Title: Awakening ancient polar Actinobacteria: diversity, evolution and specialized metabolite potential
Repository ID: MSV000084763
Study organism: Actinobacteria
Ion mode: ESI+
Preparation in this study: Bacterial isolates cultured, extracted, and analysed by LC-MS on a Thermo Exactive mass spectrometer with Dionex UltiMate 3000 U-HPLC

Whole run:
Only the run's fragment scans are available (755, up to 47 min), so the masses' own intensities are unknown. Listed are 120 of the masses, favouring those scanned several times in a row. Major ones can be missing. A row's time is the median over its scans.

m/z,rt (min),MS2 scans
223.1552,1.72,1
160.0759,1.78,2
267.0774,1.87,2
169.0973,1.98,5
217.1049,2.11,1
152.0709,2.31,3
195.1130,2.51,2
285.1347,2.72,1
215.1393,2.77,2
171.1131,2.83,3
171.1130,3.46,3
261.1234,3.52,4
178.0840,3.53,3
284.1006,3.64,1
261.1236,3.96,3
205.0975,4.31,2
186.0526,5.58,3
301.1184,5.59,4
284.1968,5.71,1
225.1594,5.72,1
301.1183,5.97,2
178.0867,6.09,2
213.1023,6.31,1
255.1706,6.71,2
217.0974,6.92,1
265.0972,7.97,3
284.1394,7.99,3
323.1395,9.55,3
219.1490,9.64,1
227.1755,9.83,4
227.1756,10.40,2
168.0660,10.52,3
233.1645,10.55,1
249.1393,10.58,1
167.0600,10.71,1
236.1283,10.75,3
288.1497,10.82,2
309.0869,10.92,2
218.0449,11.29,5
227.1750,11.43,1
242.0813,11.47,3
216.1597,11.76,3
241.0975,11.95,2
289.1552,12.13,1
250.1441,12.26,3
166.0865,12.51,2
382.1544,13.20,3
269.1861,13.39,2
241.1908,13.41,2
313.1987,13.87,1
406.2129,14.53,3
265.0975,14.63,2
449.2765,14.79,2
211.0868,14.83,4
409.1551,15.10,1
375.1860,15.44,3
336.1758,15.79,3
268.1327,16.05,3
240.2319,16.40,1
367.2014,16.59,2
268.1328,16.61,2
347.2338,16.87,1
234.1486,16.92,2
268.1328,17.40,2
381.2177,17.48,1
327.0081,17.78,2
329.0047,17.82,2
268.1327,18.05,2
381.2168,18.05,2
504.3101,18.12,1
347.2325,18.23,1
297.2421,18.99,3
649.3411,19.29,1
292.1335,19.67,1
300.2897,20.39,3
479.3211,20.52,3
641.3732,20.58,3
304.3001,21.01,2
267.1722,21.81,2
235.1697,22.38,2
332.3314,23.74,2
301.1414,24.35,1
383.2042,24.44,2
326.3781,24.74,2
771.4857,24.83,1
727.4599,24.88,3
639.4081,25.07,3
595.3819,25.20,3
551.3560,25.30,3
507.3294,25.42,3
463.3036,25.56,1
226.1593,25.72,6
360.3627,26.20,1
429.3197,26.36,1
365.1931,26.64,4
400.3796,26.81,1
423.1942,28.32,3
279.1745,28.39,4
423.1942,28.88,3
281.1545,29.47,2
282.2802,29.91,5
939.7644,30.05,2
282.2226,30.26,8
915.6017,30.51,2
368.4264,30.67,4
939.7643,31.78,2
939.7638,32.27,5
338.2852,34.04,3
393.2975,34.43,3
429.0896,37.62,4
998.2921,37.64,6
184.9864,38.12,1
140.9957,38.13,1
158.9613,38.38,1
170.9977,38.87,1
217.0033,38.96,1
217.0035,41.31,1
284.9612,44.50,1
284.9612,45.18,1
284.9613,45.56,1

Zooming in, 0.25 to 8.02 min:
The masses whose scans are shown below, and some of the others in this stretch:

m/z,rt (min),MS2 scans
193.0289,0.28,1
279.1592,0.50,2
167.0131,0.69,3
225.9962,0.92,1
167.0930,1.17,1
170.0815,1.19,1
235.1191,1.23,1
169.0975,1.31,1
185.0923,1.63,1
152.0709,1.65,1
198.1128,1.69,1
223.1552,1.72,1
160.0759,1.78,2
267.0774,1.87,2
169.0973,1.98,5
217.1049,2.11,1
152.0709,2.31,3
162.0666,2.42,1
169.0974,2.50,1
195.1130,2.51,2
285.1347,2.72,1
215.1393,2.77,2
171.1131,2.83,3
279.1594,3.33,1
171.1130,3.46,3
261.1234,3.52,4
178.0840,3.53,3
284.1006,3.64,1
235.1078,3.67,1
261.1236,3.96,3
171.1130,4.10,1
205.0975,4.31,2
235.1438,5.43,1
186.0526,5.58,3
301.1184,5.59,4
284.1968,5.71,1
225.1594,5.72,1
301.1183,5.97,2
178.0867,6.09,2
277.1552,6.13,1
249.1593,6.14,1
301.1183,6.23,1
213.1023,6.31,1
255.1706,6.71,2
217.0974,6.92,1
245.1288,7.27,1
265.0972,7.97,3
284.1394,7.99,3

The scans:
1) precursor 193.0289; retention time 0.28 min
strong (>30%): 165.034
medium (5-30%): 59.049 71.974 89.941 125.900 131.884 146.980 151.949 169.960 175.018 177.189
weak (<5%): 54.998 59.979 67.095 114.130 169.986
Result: Mass differences fit H2O to 175.018, CO to 165.034. Fragments with one fitting formula: 59.049 C3H7O+. No confident formula. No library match.

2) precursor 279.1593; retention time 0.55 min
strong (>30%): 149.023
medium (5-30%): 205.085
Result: [M+H]+ of C16H22O4; a weak lead is Dibutyl phthalate, CCCCOC(=O)c1ccccc1C(=O)OCCCC or something close to it. Estimated probability 0.60. Class: Benzene and substituted derivatives.
Peaks:
205.085: C12H13O3+
149.023: C8H5O3+
Ranked candidates for C16H22O4 [M+H]+:
Dibutyl phthalate, CCCCOC(=O)c1ccccc1C(=O)OCCCC: 39%
something else: 61%

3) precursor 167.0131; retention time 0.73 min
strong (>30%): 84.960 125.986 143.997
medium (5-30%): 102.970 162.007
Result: Likely inorganic or metal-containing ion. Estimated probability 0.80.

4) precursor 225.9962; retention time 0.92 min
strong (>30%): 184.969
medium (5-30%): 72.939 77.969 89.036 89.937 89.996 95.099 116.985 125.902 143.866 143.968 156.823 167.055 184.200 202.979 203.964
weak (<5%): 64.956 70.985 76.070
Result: Likely inorganic or metal-containing ion. Estimated probability 0.65.

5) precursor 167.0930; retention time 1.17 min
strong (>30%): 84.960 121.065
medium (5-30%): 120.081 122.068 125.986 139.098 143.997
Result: Tentative composition C7H11N4O+. The call may need more than this one scan.

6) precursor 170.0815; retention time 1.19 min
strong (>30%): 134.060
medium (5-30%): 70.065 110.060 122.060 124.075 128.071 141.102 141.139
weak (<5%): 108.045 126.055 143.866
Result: [M+H]+ of C8H11NO3; a weak lead is pyridoxine, Cc1ncc(CO)c(CO)c1O or something close to it. Estimated probability 0.60. Class: Pyridines and derivatives.
Peaks:
134.060: C8H8NO+
128.071: C6H10NO2+
126.055: C6H8NO2+
124.075: C7H10NO+
122.060: C7H8NO+
110.060: C6H8NO+
108.045: C6H6NO+
70.065: C4H8N+
Ranked candidates for C8H11NO3 [M+H]+:
pyridoxine, Cc1ncc(CO)c(CO)c1O: 39%
N-[5-(2-hydroxyethyl)furan-3-yl]acetamide, CC(=O)Nc1coc(CCO)c1: 7%
MR93B, CC(O)C(=Cc1cocn1)CO: 3%
something else: 51%

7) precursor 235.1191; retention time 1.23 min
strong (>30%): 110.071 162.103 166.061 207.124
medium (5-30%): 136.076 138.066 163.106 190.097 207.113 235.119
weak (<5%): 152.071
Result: C11H14N4O2, [M+H]+: Cyclo(his-pro) or an isomer (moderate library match). [nH]1cncc1CC1NC(=O)C2CCCN2C1=O. Compound class: Organic acids and derivatives > Carboxylic acids and derivatives.
Peaks:
235.119: precursor
207.124: C10H15N4O+
190.097: C10H12N3O+
166.061: C7H8N3O2+
162.103: C9H12N3+
138.066: C6H8N3O+
110.071: C5H8N3+

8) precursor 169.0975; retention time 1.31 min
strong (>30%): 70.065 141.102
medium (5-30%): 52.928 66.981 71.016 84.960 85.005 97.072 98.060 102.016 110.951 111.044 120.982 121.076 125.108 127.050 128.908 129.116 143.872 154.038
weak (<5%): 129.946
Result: [M+H]+ of C8H12N2O2; best candidate, uncertain: Cyclo(-Ala-Pro), CC1N=C(O)C2CCCN2C1=O. Estimated probability 0.64. Class: Carboxylic acids and derivatives.
Peaks:
141.102: C7H13N2O+
127.050: C5H7N2O2+
125.108: C7H13N2+
121.076: C7H9N2+
111.044: C6H7O2+
98.060: C5H8NO+
70.065: C4H8N+
Ranked candidates for C8H12N2O2 [M+H]+:
Cyclo(-Ala-Pro), CC1N=C(O)C2CCCN2C1=O: 64%
CC1C(=O)NC(=O)C2CCCN12: 3%
something else: 33%

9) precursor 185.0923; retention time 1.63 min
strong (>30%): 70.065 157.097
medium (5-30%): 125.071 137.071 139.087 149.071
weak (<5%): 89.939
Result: Likely formula C8H12N2O3 ([M+H]+, ion C8H13N2O3+). Estimated probability 0.77.
Peaks:
157.097: C7H13N2O2+
149.071: C8H9N2O+
139.087: C7H11N2O+
137.071: C7H9N2O+
125.071: C6H9N2O+
70.065: C4H8N+
Ranked candidates for C8H12N2O3 [M+H]+:
O=C1NC(CO)C(=O)N2CCCC12: 38%
O=C1C(CO)NC(=O)N2CCCC12: 4%
S,R,R-cyclo(Ala, OHPro), CC1N=C(O)C2CC(O)CN2C1=O: 3%
something else: 55%

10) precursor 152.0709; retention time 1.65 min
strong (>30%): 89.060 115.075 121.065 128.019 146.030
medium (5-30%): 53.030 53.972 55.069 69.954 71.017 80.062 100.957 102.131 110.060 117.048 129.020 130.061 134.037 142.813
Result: Likely formula C8H9NO2 ([M+H]+, ion C8H10NO2+). Some main peaks are unassigned, so the spectrum may be mixed.

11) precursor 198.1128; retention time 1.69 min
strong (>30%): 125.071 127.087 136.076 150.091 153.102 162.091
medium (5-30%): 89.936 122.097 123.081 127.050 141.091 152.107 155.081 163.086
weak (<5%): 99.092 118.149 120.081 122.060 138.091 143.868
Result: Likely formula C10H15NO3 ([M+H]+, ion C10H16NO3+). Estimated probability 0.87.
Peaks:
162.091: C10H12NO+
152.107: C9H14NO+
150.091: C9H12NO+
141.091: C8H13O2+
138.091: C8H12NO+
136.076: C8H10NO+
123.081: C8H11O+
122.097: C8H12N+
122.060: C7H8NO+
120.081: C8H10N+

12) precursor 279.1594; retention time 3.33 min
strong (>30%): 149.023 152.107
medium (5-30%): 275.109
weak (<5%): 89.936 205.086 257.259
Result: [M+H]+ of C16H22O4; a weak lead is Dibutyl phthalate, CCCCOC(=O)c1ccccc1C(=O)OCCCC or something close to it. Estimated probability 0.60. Class: Benzene and substituted derivatives.
Peaks:
205.086: C12H13O3+
149.023: C8H5O3+
Ranked candidates for C16H22O4 [M+H]+:
Dibutyl phthalate, CCCCOC(=O)c1ccccc1C(=O)OCCCC: 29%
Butyl isobutyl phthalate, CCCCOC(=O)c1ccccc1C(=O)OCC(C)C: 4%
something else: 67%

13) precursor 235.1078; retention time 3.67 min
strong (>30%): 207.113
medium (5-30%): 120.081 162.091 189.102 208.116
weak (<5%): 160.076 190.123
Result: Tentative composition C12H15N2O3+. Estimated probability 0.90.
Peaks:
207.113: C11H15N2O2+
189.102: C11H13N2O+
162.091: C10H12NO+
160.076: C10H10NO+
120.081: C8H10N+

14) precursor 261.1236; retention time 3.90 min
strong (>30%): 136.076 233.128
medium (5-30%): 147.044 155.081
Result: Ion formula C14H17N2O3+; adduct and structure open. Estimated probability 1.00. Class: Carboxylic acids and derivatives.
Peaks:
233.128: C13H17N2O2+
155.081: C7H11N2O2+
147.044: C9H7O2+
136.076: C8H10NO+

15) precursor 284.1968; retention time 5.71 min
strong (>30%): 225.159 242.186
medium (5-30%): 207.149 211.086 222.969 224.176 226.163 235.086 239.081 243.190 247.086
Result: Mass differences fit C2H2O to 242.186, C2H4O2 to 224.176. No confident formula. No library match.

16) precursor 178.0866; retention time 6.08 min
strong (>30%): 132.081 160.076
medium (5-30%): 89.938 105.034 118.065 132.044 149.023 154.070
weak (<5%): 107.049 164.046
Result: Ion formula C10H12NO2+; adduct and structure open. Estimated probability 0.99.
Peaks:
160.076: C10H10NO+
132.081: C9H10N+
132.044: C8H6NO+
118.065: C8H8N+
107.049: C7H7O+
105.034: C7H5O+

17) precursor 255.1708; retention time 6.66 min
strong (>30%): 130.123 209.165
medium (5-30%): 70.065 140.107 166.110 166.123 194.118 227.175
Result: Best formula C13H22N2O3 as [M+H]+; not identified further.
Peaks:
227.175: C12H23N2O2+
209.165: C12H21N2O+
194.118: C11H16NO2+
166.123: C10H16NO+
140.107: C8H14NO+
130.123: C7H16NO+
70.065: C4H8N+

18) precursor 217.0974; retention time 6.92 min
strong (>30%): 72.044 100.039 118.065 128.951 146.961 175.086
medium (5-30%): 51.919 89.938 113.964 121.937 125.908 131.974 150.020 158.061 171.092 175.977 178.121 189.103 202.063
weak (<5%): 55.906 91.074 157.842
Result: Tentative composition C12H13N2O2+. Estimated probability 0.79.
Peaks:
189.103: C11H13N2O+
175.086: C10H11N2O+
171.092: C11H11N2+
158.061: C10H8NO+
118.065: C8H8N+
100.039: C4H6NO2+
72.044: C3H6NO+
Ranked candidates for C12H12N2O2 [M+H]+:
N-Acetyl-beta-oxotryptamine, CC(=O)NCC(=O)c1c[nH]c2ccccc12: 34%
something else: 66%

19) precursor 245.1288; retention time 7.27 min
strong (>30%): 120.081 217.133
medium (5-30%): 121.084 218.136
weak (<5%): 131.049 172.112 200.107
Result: cyclo(L-Phe-D-Pro), O=C1NC(Cc2ccccc2)C(=O)N2CCCC12 or a close isomer (C14H16N2O2, [M+H]+). Estimated probability 0.95. Class: Carboxylic acids and derivatives.
Peaks:
217.133: C13H17N2O+
200.107: C13H14NO+
172.112: C12H14N+
131.049: C9H7O+
120.081: C8H10N+

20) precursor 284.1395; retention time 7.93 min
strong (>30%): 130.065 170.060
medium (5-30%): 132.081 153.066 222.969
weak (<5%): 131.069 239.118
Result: [M+H]+ of cyclo(L-Trp-L-Pro) (C16H17N3O2); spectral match. O=C1NC(Cc2c[nH]c3ccccc23)C(=O)N2CCCC12. Compound class: Organic acids and derivatives > Carboxylic acids and derivatives.
Peaks:
239.118: C15H15N2O+
170.060: C11H8NO+
153.066: C7H9N2O2+
132.081: C9H10N+
130.065: C9H8N+ indolylmethyl (quinolinium)

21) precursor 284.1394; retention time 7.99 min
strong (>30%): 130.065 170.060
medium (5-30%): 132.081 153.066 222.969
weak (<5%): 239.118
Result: Putatively cyclo(L-Trp-L-Pro) (C16H17N3O2, [M+H]+): c1cccc2c(CC3NC(=O)C4CCCN4C3=O)c[nH]c12. Class: Carboxylic acids and derivatives.
Peaks:
239.118: C15H15N2O+
170.060: C11H8NO+
153.066: C7H9N2O2+
132.081: C9H10N+
130.065: C9H8N+ indolylmethyl (quinolinium)

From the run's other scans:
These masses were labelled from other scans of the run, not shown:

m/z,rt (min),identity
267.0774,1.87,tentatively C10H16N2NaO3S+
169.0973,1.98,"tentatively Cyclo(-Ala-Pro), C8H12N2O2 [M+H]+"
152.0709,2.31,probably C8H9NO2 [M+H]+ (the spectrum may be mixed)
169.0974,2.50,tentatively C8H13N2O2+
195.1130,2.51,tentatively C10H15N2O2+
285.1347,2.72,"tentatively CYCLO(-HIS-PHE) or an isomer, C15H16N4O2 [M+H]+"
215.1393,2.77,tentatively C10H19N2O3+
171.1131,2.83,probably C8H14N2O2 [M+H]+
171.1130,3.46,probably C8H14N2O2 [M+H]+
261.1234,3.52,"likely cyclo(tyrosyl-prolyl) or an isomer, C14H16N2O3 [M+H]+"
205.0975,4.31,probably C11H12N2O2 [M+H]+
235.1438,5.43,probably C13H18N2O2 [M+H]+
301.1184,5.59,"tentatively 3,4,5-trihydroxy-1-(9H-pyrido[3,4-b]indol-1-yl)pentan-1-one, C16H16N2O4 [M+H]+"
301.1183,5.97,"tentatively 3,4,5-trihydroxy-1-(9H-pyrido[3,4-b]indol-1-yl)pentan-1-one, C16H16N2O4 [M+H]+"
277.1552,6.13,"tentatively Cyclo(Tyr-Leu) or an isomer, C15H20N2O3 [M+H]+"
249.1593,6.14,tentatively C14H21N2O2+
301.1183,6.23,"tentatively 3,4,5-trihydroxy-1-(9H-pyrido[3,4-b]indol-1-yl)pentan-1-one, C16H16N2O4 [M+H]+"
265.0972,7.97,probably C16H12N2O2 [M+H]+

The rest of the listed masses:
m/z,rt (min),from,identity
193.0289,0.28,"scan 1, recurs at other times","unlabelled (perhaps background, or a peak's tail)"
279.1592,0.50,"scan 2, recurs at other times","tentatively Dibutyl phthalate or an isomer, C16H22O4 [M+H]+, usually a lab contaminant (perhaps background, or a peak's tail)"
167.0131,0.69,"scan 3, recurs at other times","probably an inorganic or metal-containing ion (perhaps background, or a peak's tail)"
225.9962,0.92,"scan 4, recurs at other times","probably an inorganic or metal-containing ion (perhaps background, or a peak's tail)"
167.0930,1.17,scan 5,tentatively C7H11N4O+
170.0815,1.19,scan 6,"tentatively pyridoxine or an isomer, C8H11NO3 [M+H]+"
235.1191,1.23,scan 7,"tentatively Cyclo(his-pro) or an isomer, C11H14N4O2 [M+H]+"
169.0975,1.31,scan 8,"tentatively Cyclo(-Ala-Pro), C8H12N2O2 [M+H]+"
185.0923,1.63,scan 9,probably C8H12N2O3 [M+H]+
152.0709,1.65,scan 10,probably C8H9NO2 [M+H]+ (the spectrum may be mixed)
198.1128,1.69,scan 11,probably C10H15NO3 [M+H]+
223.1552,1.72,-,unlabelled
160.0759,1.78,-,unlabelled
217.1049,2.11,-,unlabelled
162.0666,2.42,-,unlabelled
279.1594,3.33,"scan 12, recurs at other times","tentatively Dibutyl phthalate or an isomer, C16H22O4 [M+H]+, usually a lab contaminant (perhaps background, or a peak's tail)"
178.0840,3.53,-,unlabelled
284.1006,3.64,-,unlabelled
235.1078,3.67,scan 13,tentatively C12H15N2O3+
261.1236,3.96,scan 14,C14H17N2O3+
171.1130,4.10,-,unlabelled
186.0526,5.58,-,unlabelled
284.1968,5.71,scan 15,unlabelled
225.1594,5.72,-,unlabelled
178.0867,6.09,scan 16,C10H12NO2+
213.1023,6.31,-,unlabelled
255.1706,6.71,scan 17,probably C13H22N2O3 [M+H]+
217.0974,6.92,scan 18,tentatively C12H13N2O2+
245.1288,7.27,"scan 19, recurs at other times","cyclo(L-Phe-D-Pro) or an isomer, C14H16N2O2 [M+H]+ (perhaps background, or a peak's tail)"
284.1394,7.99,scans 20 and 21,"putatively cyclo(L-Trp-L-Pro), C16H17N3O2 [M+H]+"